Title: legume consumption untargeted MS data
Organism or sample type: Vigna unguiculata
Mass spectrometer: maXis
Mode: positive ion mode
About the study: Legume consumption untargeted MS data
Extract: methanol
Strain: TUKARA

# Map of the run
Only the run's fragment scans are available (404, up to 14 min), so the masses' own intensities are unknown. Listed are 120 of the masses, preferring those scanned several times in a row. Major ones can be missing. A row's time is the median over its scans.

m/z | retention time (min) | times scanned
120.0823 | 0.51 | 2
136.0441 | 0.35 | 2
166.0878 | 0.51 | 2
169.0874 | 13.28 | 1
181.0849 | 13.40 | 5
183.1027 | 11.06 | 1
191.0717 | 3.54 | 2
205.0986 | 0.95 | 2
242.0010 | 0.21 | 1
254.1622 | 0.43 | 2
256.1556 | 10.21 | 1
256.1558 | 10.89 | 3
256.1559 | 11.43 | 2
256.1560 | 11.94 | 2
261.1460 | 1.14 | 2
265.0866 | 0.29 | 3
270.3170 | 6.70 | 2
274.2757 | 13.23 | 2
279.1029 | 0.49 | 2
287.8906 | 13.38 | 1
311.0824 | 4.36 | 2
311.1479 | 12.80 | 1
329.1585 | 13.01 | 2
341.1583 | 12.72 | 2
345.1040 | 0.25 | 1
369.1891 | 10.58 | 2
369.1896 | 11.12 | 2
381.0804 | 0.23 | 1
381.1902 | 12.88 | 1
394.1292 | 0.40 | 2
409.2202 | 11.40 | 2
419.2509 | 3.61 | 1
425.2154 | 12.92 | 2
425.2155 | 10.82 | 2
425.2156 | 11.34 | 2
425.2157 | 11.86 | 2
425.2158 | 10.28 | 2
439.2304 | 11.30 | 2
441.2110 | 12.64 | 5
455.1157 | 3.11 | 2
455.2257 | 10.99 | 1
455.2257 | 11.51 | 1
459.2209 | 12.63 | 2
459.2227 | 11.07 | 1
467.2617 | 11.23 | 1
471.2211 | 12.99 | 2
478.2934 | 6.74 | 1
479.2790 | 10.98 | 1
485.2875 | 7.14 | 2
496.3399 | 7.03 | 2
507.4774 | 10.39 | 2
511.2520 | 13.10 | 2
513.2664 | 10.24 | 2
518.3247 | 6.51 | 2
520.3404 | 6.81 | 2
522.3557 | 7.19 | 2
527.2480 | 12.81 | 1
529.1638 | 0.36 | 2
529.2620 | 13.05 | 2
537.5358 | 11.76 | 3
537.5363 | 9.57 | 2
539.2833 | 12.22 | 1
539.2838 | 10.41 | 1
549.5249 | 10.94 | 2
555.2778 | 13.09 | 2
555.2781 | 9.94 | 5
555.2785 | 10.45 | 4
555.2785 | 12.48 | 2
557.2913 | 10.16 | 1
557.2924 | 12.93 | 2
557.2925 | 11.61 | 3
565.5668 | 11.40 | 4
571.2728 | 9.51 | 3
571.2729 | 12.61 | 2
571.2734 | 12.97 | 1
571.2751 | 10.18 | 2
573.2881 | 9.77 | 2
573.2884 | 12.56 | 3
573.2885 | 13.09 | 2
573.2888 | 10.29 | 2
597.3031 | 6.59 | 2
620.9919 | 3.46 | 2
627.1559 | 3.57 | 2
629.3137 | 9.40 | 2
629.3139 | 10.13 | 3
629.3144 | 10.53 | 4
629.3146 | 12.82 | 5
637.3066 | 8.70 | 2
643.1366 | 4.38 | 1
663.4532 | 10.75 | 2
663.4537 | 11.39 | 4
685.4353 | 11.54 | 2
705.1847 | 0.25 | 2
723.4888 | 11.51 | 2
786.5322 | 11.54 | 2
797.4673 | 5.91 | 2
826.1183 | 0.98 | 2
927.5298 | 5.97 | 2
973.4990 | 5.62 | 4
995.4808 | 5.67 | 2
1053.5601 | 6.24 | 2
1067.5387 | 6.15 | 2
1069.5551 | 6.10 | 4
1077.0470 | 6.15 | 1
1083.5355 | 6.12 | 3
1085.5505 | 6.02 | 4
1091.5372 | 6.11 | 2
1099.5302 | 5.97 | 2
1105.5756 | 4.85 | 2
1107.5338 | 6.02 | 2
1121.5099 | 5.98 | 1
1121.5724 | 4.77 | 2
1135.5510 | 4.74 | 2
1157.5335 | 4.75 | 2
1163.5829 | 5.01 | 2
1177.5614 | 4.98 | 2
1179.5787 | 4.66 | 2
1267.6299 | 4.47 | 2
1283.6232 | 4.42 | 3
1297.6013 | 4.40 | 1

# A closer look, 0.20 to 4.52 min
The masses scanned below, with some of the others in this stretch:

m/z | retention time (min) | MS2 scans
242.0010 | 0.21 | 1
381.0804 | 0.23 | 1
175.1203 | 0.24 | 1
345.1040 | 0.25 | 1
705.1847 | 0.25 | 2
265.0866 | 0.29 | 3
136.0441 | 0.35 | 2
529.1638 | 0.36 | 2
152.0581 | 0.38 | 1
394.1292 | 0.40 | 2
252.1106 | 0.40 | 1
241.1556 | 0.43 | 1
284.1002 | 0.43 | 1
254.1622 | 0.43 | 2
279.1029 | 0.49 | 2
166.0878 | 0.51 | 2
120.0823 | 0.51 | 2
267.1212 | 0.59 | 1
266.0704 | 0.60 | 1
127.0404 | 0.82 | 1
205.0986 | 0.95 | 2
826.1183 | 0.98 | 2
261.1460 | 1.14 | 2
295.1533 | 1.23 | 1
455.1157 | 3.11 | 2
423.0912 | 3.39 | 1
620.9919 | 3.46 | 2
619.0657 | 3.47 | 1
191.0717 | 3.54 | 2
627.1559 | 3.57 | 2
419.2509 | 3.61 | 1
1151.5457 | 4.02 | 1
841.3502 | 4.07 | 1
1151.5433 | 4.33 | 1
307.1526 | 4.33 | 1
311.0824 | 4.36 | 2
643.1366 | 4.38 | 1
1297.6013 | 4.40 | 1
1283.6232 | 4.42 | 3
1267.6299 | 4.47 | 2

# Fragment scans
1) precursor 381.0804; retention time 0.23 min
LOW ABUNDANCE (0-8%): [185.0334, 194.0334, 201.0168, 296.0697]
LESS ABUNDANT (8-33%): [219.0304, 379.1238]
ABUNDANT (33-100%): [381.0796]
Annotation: Likely inorganic or metal-containing ion. A better scan would help confirm this. (p = 0.73)

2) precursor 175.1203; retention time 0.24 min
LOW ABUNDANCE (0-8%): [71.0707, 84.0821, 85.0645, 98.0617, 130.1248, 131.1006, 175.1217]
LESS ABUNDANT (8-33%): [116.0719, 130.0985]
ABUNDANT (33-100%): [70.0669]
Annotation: [M+H]+ of C6H14N4O2, probably Arginine, NC(N)=NCCCC(N)C(=O)O. (p = 0.84).
Candidates for C6H14N4O2 [M+H]+, with the chance of each: Arginine, NC(N)=NCCCC(N)C(=O)O (84%); not listed (16%)
Peak formulas, by exact mass: m/z 70.0669 C4H8N+ (C2H7N3O2 lost); m/z 116.0719 C5H10NO2+ (piece *CCCC(N)C(=O)O); m/z 130.0985 C5H12N3O+ (CH3NO lost); m/z 175.1217 precursor

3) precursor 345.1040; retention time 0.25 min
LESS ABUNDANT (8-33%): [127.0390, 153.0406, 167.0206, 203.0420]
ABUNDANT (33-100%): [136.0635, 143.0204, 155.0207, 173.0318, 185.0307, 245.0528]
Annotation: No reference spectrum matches. Formula candidates: C16H17N4O3S+, score 0.20.

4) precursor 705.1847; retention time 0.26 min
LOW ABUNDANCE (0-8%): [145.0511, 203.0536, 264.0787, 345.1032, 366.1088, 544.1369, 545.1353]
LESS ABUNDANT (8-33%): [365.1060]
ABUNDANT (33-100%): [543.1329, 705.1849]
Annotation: Best ion formula, uncertain: C27H38NaO20+. (p = 0.59).
Peak formulas, by exact mass: m/z 543.1329 C21H28NaO15+ (C6H10O5 lost); m/z 705.1849 precursor

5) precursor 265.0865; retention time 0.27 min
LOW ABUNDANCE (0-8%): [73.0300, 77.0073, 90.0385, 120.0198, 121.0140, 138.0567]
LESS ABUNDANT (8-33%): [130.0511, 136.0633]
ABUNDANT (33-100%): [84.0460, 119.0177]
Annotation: [M+H]+ of C9H16N2O5S, probably Glutamyl-S-methylcysteine, CSCC(NC(=O)CCC(N)C(=O)O)C(=O)O. (p = 0.71).
Candidates for C9H16N2O5S [M+H]+, with the chance of each: Glutamyl-S-methylcysteine, CSCC(NC(=O)CCC(N)C(=O)O)C(=O)O (71%); not listed (29%)
Peak formulas, by exact mass: m/z 73.0300 C3H5O2+ (C6H12N2O3S lost); m/z 84.0460 C4H6NO+ (C5H11NO4S lost); m/z 119.0177 C4H7O2S+ (piece *C(CSC)C(=O)O); m/z 121.0140 C3H5O5+ (C6H12N2S lost); m/z 130.0511 C5H8NO3+ (piece *C(=O)CCC(N)C(=O)O); m/z 136.0633 C4H10NO4+ (C5H7NOS lost)

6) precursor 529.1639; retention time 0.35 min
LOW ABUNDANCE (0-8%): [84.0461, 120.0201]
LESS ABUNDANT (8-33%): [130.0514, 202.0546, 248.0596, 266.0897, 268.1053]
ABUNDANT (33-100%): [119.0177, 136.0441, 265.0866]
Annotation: Comes out with scan 5, and the two masses fit one molecule, C9H16N2O5S, as [M+H]+ there and [2M+H]+ here. The ion is then C18H33N4O10S2+.
Peak formulas, by exact mass: m/z 84.0461 C4H6NO+; m/z 119.0177 C4H7O2S+; m/z 130.0514 C5H8NO3+; m/z 136.0441 C4H10NO2S+; m/z 202.0546 C8H12NO3S+

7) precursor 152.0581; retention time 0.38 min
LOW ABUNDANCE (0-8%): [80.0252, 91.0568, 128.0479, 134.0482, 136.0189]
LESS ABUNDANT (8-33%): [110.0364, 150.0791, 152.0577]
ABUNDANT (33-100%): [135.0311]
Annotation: Ion formula C5H6N5O+; adduct and structure open. (p = 1.00).
Peak formulas, by exact mass: m/z 80.0252 C3H2N3+ (C2H4N2O lost); m/z 110.0364 C4H4N3O+ (CH2N2 lost); m/z 135.0311 C5H3N4O+ (NH3 lost); m/z 152.0577 precursor

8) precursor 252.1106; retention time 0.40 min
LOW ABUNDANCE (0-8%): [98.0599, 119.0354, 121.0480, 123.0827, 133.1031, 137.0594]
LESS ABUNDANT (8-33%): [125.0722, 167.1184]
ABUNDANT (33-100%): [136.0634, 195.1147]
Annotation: Tentatively Deoxyadenosine, Nc1ncnc2c1ncn2C1CC(O)C(CO)O1 or a related isomer (C10H13N5O3, [M+H]+). (p = 0.66).
Candidates for C10H13N5O3 [M+H]+, with the chance of each: Deoxyadenosine, Nc1ncnc2c1ncn2C1CC(O)C(CO)O1 (40%); 5'-deoxyadenosine, CC1OC(n2cnc3c(N)ncnc32)C(O)C1O (6%); cordycepin, Nc1ncnc2c1ncn2C1OC(CO)CC1O (5%); not listed (49%)
Peak formulas, by exact mass: m/z 119.0354 C5H3N4+ (C5H11NO3 lost); m/z 125.0722 C6H9N2O+ (C4H5N3O2 lost); m/z 136.0634 C5H6N5+ (C5H8O3 lost)

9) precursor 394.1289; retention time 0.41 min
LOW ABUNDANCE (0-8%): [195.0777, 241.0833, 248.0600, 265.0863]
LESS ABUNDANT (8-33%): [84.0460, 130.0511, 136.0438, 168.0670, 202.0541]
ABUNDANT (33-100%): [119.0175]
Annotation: [M+H]+ of C14H23N3O8S, probably CSCC(NC(=O)CCC(NC(=O)CCC(N)C(=O)O)C(=O)O)C(=O)O. (p = 0.77). Likely class: Carboxylic acids and derivatives.
Candidates for C14H23N3O8S [M+H]+, with the chance of each: CSCC(NC(=O)CCC(NC(=O)CCC(N)C(=O)O)C(=O)O)C(=O)O (77%); not listed (23%)
Peak formulas, by exact mass: m/z 84.0460 C4H6NO+; m/z 119.0175 C4H7O2S+ (piece *C(CSC)C(=O)O); m/z 130.0511 C5H8NO3+ (piece *C(=O)CCC(N)C(=O)O); m/z 136.0438 C4H10NO2S+ (piece *NC(CSC)C(=O)O); m/z 168.0670 C8H10NO3+; m/z 195.0777 C9H11N2O3+ (C5H13NO5S lost); m/z 241.0833 C10H13N2O5+ (C4H11NO3S lost)

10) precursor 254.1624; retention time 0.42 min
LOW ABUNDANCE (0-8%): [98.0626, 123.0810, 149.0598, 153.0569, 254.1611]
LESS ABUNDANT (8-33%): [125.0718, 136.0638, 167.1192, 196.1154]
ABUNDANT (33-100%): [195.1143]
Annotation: Tentatively Verpacamide A, NC(N)=NCCCC1NC(=O)C2CCCN2C1=O or a related isomer (C11H19N5O2, [M+H]+). (p = 0.66). Likely class: Carboxylic acids and derivatives.
Peak formulas, by exact mass: m/z 98.0626 C5H8NO+ (C6H12N4O lost); m/z 125.0718 C6H9N2O+ (C5H11N3O lost); m/z 136.0638 C5H6N5+ (C6H14O2 lost); m/z 167.1192 C9H15N2O+ (C2H5N3O lost); m/z 254.1611 precursor

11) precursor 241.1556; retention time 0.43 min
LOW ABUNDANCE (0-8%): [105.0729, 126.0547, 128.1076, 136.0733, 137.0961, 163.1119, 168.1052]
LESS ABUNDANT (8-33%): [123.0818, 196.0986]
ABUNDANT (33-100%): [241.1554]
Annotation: Ion formula C12H21N2O3+; adduct and structure open. A better scan would help confirm this. (p = 0.92).
Peak formulas, by exact mass: m/z 105.0729 C8H9+ (C4H12N2O3 lost); m/z 126.0547 C6H8NO2+ (C6H13NO lost); m/z 128.1076 C7H14NO+ (C5H7NO2 lost); m/z 137.0961 C9H13O+ (C3H8N2O2 lost); m/z 163.1119 C11H15O+ (CH6N2O2 lost); m/z 168.1052 C9H14NO2+ (C3H7NO lost); m/z 196.0986 C10H14NO3+ (C2H7N lost); m/z 241.1554 precursor

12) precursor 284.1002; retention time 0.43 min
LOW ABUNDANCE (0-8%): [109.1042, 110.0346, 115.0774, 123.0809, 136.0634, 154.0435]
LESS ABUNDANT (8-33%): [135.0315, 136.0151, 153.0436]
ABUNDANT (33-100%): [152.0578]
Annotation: Likely formula C10H13N5O5 ([M+H]+, ion C10H14N5O5+). (p = 0.97). Likely class: Purine nucleosides.
Candidates for C10H13N5O5 [M+H]+, with the chance of each: Guanosine, Nc1nc2c(ncn2C2OC(CO)C(O)C2O)c(=O)[nH]1 (42%); not listed (58%)
Peak formulas, by exact mass: m/z 110.0346 C4H4N3O+ (C6H10N2O4 lost); m/z 115.0774 C6H11O2+ (C4H3N5O3 lost); m/z 152.0578 C5H6N5O+ (C5H8O4 lost); m/z 153.0436 C5H5N4O2+ (C5H9NO3 lost)

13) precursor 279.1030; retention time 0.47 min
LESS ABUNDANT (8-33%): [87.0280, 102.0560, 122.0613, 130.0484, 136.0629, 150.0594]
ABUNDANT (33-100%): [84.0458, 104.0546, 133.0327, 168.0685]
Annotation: Level 3: C10H18N2O5S | [M+H]+ | gamma-Glutamylmethionine or isomer | CSCCC(NC(=O)CCC(N)C(=O)O)C(=O)O. Compound class: Carboxylic acids and derivatives.
Peak formulas, by exact mass: m/z 84.0458 C4H6NO+ (C6H13NO4S lost); m/z 87.0280 C4H7S+ (C6H12N2O5 lost); m/z 102.0560 C4H8NO2+ (C6H11NO3S lost); m/z 104.0546 C4H10NS+ (C6H9NO5 lost); m/z 122.0613 C7H8NO+; m/z 133.0327 C5H9O2S+ (C5H10N2O3 lost); m/z 150.0594 C5H12NO2S+ (C5H7NO3 lost); m/z 168.0685 C8H10NO3+

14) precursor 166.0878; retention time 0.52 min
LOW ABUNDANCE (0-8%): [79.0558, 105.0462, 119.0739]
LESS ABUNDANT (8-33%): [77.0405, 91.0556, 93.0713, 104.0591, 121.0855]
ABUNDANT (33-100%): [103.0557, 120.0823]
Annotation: Level 2: Phenylalanine | C9H11NO2 | [M+H]+ | NC(Cc1ccccc1)C(=O)O.
Peak formulas, by exact mass: m/z 79.0558 C6H7+ (piece *c1ccccc1); m/z 91.0556 C7H7+ benzyl/tropylium; m/z 93.0713 C7H9+ (piece *Cc1ccccc1); m/z 103.0557 C8H7+ (CH5NO2 lost); m/z 120.0823 C8H10N+ phenylalanine immonium

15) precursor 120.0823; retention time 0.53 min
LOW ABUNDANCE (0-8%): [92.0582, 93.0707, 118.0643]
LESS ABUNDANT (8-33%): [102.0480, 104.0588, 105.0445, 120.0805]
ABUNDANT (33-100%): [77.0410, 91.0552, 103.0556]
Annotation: Ion formula C8H10N+; adduct and structure open. May be an in-source fragment. (p = 1.00).
Peak formulas, by exact mass: m/z 77.0410 C6H5+ (C2H5N lost); m/z 91.0552 C7H7+ (CH3N lost); m/z 93.0707 C7H9+ (HCN lost); m/z 103.0556 C8H7+ (NH3 lost); m/z 120.0805 precursor

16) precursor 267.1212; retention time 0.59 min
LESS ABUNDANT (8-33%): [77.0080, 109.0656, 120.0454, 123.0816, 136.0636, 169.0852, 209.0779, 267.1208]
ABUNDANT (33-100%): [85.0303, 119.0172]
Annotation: Best ion formula, uncertain: C12H20NaO5+. Another ion of the same compound would help confirm this. Much of the strong signal is not assigned to this ion.

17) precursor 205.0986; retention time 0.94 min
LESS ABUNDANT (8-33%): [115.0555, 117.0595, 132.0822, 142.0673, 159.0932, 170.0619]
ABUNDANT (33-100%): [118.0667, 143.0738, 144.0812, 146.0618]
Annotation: C11H12N2O2, seen as [M+H]+. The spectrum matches Tryptophan, NC(Cc1c[nH]c2ccccc12)C(=O)O (MSI level 2). Compound class: Organoheterocyclic compounds / Indoles and derivatives.
Peak formulas, by exact mass: m/z 115.0555 C9H7+ (C2H6N2O2 lost); m/z 118.0667 C8H8N+ (piece *c1c[nH]c2ccccc12); m/z 132.0822 C9H10N+ (piece *Cc1c[nH]c2ccccc12); m/z 142.0673 C10H8N+ (CH5NO2 lost); m/z 144.0812 C10H10N+ (CH3NO2 lost); m/z 146.0618 C9H8NO+ (C2H5NO lost); m/z 159.0932 C10H11N2+ tryptophan immonium; m/z 170.0619 C11H8NO+ (H2O + NH3 lost)

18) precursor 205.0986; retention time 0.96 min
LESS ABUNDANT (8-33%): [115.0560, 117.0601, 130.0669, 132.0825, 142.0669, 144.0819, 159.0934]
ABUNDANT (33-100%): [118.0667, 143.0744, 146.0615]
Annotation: [M+H]+ of Tryptophan (C11H12N2O2); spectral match. O=C(O)C(N)Cc1c[nH]c2ccccc12 Stereochemistry is not determined. Class: Indoles and derivatives.
Peak formulas, by exact mass: m/z 115.0560 C9H7+ (C2H6N2O2 lost); m/z 118.0667 C8H8N+ (piece *c1c[nH]c2ccccc12); m/z 130.0669 C9H8N+ indolylmethyl (quinolinium); m/z 132.0825 C9H10N+ (piece *Cc1c[nH]c2ccccc12); m/z 142.0669 C10H8N+ (CH5NO2 lost); m/z 144.0819 C10H10N+ (CH3NO2 lost); m/z 146.0615 C9H8NO+ (C2H5NO lost); m/z 159.0934 C10H11N2+ tryptophan immonium

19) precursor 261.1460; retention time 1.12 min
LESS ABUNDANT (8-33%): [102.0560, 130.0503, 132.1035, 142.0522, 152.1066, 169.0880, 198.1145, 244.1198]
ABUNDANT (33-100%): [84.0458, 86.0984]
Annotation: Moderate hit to gamma-Glutamylleucine, CC(C)CC(N=C(O)CCC(N)C(=O)O)C(=O)O; C11H20N2O5 as [M+H]+. The formula is firmer than the structure. Class: Organic acids and derivatives / Carboxylic acids and derivatives.
Peak formulas, by exact mass: m/z 84.0458 C4H6NO+ (C7H15NO4 lost); m/z 86.0984 C5H12N+ (C6H9NO5 lost); m/z 102.0560 C4H8NO2+ (C7H13NO3 lost); m/z 130.0503 C5H8NO3+ (C6H13NO2 lost); m/z 132.1035 C6H14NO2+ (C5H7NO3 lost); m/z 142.0522 C6H8NO3+ (C5H13NO2 lost); m/z 169.0880 C9H13O3+ (C2H8N2O2 lost); m/z 198.1145 C10H16NO3+ (CH5NO2 lost); m/z 244.1198 C11H18NO5+ (NH3 lost)

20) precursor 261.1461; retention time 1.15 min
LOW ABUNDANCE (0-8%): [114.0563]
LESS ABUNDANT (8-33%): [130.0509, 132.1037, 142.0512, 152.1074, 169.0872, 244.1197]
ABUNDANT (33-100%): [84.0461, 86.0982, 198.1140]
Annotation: Tentative: gamma-Glutamylleucine (C11H20N2O5, [M+H]+), CC(C)CC(N=C(O)CCC(N)C(=O)O)C(=O)O, or a close isomer. (Organic acids and derivatives / Carboxylic acids and derivatives).
Peak formulas, by exact mass: m/z 84.0461 C4H6NO+ (C7H15NO4 lost); m/z 86.0982 C5H12N+ (C6H9NO5 lost); m/z 130.0509 C5H8NO3+ (C6H13NO2 lost); m/z 132.1037 C6H14NO2+ (C5H7NO3 lost); m/z 142.0512 C6H8NO3+ (C5H13NO2 lost); m/z 152.1074 C9H14NO+ (C2H7NO4 lost); m/z 198.1140 C10H16NO3+ (CH5NO2 lost)

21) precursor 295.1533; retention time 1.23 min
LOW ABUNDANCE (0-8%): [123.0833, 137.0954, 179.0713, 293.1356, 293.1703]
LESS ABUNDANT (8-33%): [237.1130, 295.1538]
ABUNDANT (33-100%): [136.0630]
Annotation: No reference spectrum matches. Formula candidates: C11H23N2O7+, score 0.08.

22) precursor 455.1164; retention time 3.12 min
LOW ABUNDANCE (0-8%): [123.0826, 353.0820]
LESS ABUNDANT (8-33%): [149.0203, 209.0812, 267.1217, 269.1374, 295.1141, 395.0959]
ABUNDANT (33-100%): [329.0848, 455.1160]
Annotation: Tentatively Licoagroside B, Cc1occc(=O)c1OC1OC(COC(=O)CC(C)(O)CC(=O)O)C(O)C(O)C1O or a related isomer (C18H24O12, [M+Na]+). (p = 0.70).
Peak formulas, by exact mass: m/z 267.1217 C12H20NaO5+ (C6H4O7 lost); m/z 329.0848 C12H18NaO9+ (C6H6O3 lost); m/z 395.0959 C16H20NaO10+ (C2H4O2 lost); m/z 455.1160 precursor

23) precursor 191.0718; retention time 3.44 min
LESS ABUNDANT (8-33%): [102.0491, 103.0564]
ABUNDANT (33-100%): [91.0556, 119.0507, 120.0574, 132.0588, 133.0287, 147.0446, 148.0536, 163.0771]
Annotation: Ion formula C11H11O3+; adduct and structure open. (p = 1.00). Likely class: Cinnamic acids and derivatives.
Peak formulas, by exact mass: m/z 91.0556 C7H7+ (C4H4O3 lost); m/z 103.0564 C8H7+ (C3H4O3 lost); m/z 119.0507 C8H7O+ (C3H4O2 lost); m/z 133.0287 C8H5O2+ (C3H6O lost); m/z 147.0446 C9H7O2+ (C2H4O lost); m/z 163.0771 C10H11O2+ (CO lost)

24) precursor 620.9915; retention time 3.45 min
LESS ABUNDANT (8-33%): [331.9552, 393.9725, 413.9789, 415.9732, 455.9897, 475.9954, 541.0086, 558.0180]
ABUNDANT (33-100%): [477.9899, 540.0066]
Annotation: Likely inorganic or metal-containing ion. (p = 0.80)

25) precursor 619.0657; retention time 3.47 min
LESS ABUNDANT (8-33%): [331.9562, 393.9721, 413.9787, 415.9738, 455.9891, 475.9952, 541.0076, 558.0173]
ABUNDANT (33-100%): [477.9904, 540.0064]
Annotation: Likely inorganic or metal-containing ion. (p = 0.80)

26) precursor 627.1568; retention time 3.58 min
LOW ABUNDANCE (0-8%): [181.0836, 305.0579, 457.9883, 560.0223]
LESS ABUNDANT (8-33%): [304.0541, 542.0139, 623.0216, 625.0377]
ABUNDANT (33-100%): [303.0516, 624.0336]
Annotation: Best ion formula, uncertain: C27H31O17+.

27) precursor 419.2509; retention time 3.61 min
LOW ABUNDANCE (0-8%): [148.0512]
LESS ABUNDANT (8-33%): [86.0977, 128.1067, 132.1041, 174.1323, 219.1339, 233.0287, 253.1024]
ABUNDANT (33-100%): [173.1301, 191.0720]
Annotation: Likely formula C18H34N4O7 ([M+H]+, ion C18H35N4O7+). (p = 0.90). Likely class: Polypeptides.
Candidates for C18H34N4O7 [M+H]+, with the chance of each: CC(C)CC(NC(=O)C(CO)NC(=O)C(CC(C)C)NC(=O)C(N)CO)C(=O)O (in silico) (4%); CCC(C)C(NC(=O)C(N)CO)C(=O)NC(CO)C(=O)NC(CC(C)C)C(=O)O (in silico) (3%); CCC(C)C(NC(=O)C(CO)NC(=O)C(NC(=O)C(N)CO)C(C)CC)C(=O)O (in silico) (3%); not listed (90%)
Peak formulas, by exact mass: m/z 86.0977 C5H12N+; m/z 132.1041 C6H14NO2+; m/z 148.0512 C7H6N3O+; m/z 173.1301 C8H17N2O2+; m/z 191.0720 C11H11O3+; m/z 219.1339 C9H19N2O4+

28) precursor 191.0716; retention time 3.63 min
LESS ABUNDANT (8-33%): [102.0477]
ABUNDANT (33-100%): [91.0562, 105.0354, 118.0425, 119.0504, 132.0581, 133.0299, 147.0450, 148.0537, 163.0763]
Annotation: Ion formula C11H11O3+; adduct and structure open. (p = 1.00).
Peak formulas, by exact mass: m/z 91.0562 C7H7+ (C4H4O3 lost); m/z 105.0354 C7H5O+ (C4H6O2 lost); m/z 119.0504 C8H7O+ (C3H4O2 lost); m/z 133.0299 C8H5O2+ (C3H6O lost); m/z 147.0450 C9H7O2+ (C2H4O lost); m/z 163.0763 C10H11O2+ (CO lost)

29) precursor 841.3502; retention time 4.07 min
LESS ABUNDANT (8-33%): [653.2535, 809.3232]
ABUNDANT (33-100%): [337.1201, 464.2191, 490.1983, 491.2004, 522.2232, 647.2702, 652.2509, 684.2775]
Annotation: Tentatively COC(=O)C1C(=O)c2c([nH]c(Cc3[nH]c(C=O)c(C)c3CCOC3OC(CO)C(O)C(O)C3O)c2C)C1c1[nH]c(CC2NC(=O)C(C(O)CO)=C2C)c(C)c1CCC(=O)O or a related isomer (C41H52N4O15, [M+H]+). (p = 0.69) Likely class: Tetrapyrroles and derivatives.

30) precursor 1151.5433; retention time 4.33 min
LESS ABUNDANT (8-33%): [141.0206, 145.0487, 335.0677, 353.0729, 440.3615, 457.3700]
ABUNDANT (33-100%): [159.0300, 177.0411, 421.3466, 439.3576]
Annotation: Likely formula C54H86O26 ([M+H]+, ion C54H87O26+). (p = 0.84). Likely class: Prenol lipids.
Peak formulas, by exact mass: m/z 141.0206 C6H5O4+; m/z 159.0300 C6H7O5+; m/z 177.0411 C6H9O6+; m/z 335.0677 C12H15O11+; m/z 421.3466 C30H45O+; m/z 439.3576 C30H47O2+; m/z 457.3700 C30H49O3+

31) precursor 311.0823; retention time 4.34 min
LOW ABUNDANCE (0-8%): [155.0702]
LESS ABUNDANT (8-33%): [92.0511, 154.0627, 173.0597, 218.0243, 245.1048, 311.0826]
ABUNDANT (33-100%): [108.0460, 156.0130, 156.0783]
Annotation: Ion formula C12H15N4O4S+; adduct and structure open. (p = 1.00). Likely class: Benzene and substituted derivatives.
Peak formulas, by exact mass: m/z 92.0511 C6H6N+; m/z 108.0460 C6H6NO+; m/z 154.0627 C6H8N3O2+ (C6H7NO2S lost); m/z 156.0130 C6H6NO2S+ (C6H9N3O2 lost); m/z 156.0783 C6H10N3O2+ (C6H5NO2S lost); m/z 245.1048 C12H13N4O2+ (H2O2S lost); m/z 311.0826 precursor

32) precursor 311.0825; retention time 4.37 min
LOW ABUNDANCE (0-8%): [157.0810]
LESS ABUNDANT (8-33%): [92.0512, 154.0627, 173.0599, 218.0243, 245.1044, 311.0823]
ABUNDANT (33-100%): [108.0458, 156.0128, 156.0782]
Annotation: Ion formula C12H15N4O4S+; adduct and structure open. (p = 1.00). Likely class: Benzene and substituted derivatives.
Peak formulas, by exact mass: m/z 92.0512 C6H6N+; m/z 108.0458 C6H6NO+; m/z 154.0627 C6H8N3O2+ (C6H7NO2S lost); m/z 156.0128 C6H6NO2S+ (C6H9N3O2 lost); m/z 156.0782 C6H10N3O2+ (C6H5NO2S lost); m/z 245.1044 C12H13N4O2+ (H2O2S lost); m/z 311.0823 precursor

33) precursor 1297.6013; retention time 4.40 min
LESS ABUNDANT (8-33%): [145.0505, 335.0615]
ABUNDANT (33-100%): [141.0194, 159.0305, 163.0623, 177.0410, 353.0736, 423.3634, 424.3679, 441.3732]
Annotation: Tentatively Ladyginoside D, CC1(C)CCC2(C(=O)OC3OC(COC4OC(CO)C(OC5OC(CO)C(O)C(O)C5O)C(O)C4O)C(O)C(O)C3O)CCC3(C)C(=CCC4C5(C)CCC(OC6OC(C(=O)O)C(OC7OC(CO)C(O)C(O)C7O)C(O)C6O)C(C)(CO)C5CCC43C)C2C1 or a related isomer (C60H96O30, [M+H]+). (p = 0.51).
Peak formulas, by exact mass: m/z 141.0194 C6H5O4+; m/z 145.0505 C6H9O4+; m/z 159.0305 C6H7O5+; m/z 163.0623 C6H11O5+; m/z 177.0410 C6H9O6+; m/z 423.3634 C30H47O+; m/z 441.3732 C30H49O2+

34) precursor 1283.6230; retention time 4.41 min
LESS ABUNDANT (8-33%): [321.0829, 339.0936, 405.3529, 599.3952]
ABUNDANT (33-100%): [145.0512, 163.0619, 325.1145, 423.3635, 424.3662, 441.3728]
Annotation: Ion formula C60H99O29+; adduct and structure open. (p = 0.99). Likely class: Prenol lipids.
Peak formulas, by exact mass: m/z 145.0512 C6H9O4+; m/z 163.0619 C6H11O5+; m/z 405.3529 C30H45+; m/z 423.3635 C30H47O+; m/z 441.3728 C30H49O2+

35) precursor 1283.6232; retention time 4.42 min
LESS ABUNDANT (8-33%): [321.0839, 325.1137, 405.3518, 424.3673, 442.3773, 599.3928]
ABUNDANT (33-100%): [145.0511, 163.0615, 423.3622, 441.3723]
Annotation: Ion formula C60H99O29+; adduct and structure open. (p = 0.99). Likely class: Prenol lipids.
Peak formulas, by exact mass: m/z 145.0511 C6H9O4+; m/z 163.0615 C6H11O5+; m/z 321.0839 C12H17O10+; m/z 405.3518 C30H45+; m/z 423.3622 C30H47O+

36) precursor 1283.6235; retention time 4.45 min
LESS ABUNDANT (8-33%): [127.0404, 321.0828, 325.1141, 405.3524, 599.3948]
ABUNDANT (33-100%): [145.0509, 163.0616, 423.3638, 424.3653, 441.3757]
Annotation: Ion formula C60H99O29+; adduct and structure open. (p = 0.99).
Peak formulas, by exact mass: m/z 127.0404 C6H7O3+; m/z 145.0509 C6H9O4+; m/z 163.0616 C6H11O5+; m/z 405.3524 C30H45+; m/z 423.3638 C30H47O+; m/z 441.3757 C30H49O2+

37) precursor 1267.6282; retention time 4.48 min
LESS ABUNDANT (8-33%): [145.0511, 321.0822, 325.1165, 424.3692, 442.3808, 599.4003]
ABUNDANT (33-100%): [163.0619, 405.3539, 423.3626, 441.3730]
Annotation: Tentatively CC1OC(OC2C(OC3C(OC4CCC5(C)C(CCC6(C)C5CC=C5C7CC(C)(C)CC(OC8OC(CO)C(O)C(O)C8OC8OC(CO)C(O)C(O)C8O)C7(C)CCC56C)C4(C)CO)OC(C(=O)O)C(O)C3O)OC(CO)C(O)C2O)C(O)C(O)C1O or a related isomer (C60H98O28, [M+H]+). (p = 0.51). Likely class: Prenol lipids.
Peak formulas, by exact mass: m/z 145.0511 C6H9O4+; m/z 163.0619 C6H11O5+; m/z 325.1165 C12H21O10+; m/z 405.3539 C30H45+; m/z 423.3626 C30H47O+; m/z 441.3730 C30H49O2+

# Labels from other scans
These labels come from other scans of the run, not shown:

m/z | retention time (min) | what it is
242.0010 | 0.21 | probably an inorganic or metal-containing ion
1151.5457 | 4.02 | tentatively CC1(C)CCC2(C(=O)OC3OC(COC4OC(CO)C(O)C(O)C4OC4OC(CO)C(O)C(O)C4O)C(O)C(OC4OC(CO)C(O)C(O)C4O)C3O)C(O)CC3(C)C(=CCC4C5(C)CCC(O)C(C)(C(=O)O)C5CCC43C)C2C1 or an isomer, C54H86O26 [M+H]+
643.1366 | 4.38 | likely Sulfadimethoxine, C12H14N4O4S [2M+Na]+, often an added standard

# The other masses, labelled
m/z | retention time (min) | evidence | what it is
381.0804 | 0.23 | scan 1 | probably an inorganic or metal-containing ion
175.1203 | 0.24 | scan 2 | likely Arginine, C6H14N4O2 [M+H]+
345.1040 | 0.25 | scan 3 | unassigned
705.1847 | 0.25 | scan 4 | tentatively C27H38NaO20+
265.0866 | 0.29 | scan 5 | likely Glutamyl-S-methylcysteine, C9H16N2O5S [M+H]+
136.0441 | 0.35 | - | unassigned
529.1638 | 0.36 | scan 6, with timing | probably [2M+H]+ of the molecule that gives 265.0866 (likely Glutamyl-S-methylcysteine)
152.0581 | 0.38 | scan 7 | C5H6N5O+
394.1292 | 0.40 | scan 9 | likely CSCC(NC(=O)CCC(NC(=O)CCC(N)C(=O)O)C(=O)O)C(=O)O, C14H23N3O8S [M+H]+
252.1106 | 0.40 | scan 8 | tentatively Deoxyadenosine or an isomer, C10H13N5O3 [M+H]+
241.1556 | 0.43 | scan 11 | probably C12H21N2O3+
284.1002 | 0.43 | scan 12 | probably C10H13N5O5 [M+H]+
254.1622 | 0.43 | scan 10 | tentatively Verpacamide A or an isomer, C11H19N5O2 [M+H]+
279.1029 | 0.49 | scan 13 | tentatively gamma-Glutamylmethionine or an isomer, C10H18N2O5S [M+H]+
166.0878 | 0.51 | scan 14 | putatively Phenylalanine, C9H11NO2 [M+H]+
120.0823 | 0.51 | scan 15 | C8H10N+
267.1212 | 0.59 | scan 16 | tentatively C12H20NaO5+ (the spectrum may be mixed)
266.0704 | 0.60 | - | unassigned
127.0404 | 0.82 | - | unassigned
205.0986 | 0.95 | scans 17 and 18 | putatively Tryptophan, C11H12N2O2 [M+H]+
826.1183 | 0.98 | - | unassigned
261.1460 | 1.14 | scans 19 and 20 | tentatively gamma-Glutamylleucine or an isomer, C11H20N2O5 [M+H]+
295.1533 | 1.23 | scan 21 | unassigned
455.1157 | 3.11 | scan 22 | tentatively Licoagroside B or an isomer, C18H24O12 [M+Na]+
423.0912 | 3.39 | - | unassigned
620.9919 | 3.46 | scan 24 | probably an inorganic or metal-containing ion
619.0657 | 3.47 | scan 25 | probably an inorganic or metal-containing ion
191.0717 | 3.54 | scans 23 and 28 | C11H11O3+
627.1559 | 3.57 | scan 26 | tentatively C27H31O17+
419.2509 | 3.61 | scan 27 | probably C18H34N4O7 [M+H]+
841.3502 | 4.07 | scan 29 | tentatively COC(=O)C1C(=O)c2c([nH]c(Cc3[nH]c(C=O)c(C)c3CCOC3OC(CO)C(O)C(O)C3O)c2C)C1c1[nH]c(CC2NC(=O)C(C(O)CO)=C2C)c(C)c1CCC(=O)O or an isomer, C41H52N4O15 [M+H]+
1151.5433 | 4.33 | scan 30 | probably C54H86O26 [M+H]+
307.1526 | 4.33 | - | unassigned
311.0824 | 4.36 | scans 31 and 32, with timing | probably [M+H]+ of the molecule that gives 643.1366 (likely Sulfadimethoxine), often an added standard
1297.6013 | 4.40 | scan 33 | tentatively Ladyginoside D or an isomer, C60H96O30 [M+H]+
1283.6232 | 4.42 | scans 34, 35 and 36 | C60H99O29+
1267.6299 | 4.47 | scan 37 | tentatively CC1OC(OC2C(OC3C(OC4CCC5(C)C(CCC6(C)C5CC=C5C7CC(C)(C)CC(OC8OC(CO)C(O)C(O)C8OC8OC(CO)C(O)C(O)C8O)C7(C)CCC56C)C4(C)CO)OC(C(=O)O)C(O)C3O)OC(CO)C(O)C2O)C(O)C(O)C1O or an isomer, C60H98O28 [M+H]+

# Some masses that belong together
- At 0.29 min, 2 masses probably come from one molecule, likely Glutamyl-S-methylcysteine (C9H16N2O5S): 265.0866 [M+H]+ and 529.1638 [2M+H]+.
- At 4.38 min, 2 masses probably come from one molecule, likely Sulfadimethoxine (C12H14N4O4S), often an added standard: 643.1366 [2M+Na]+ and 311.0824 [M+H]+.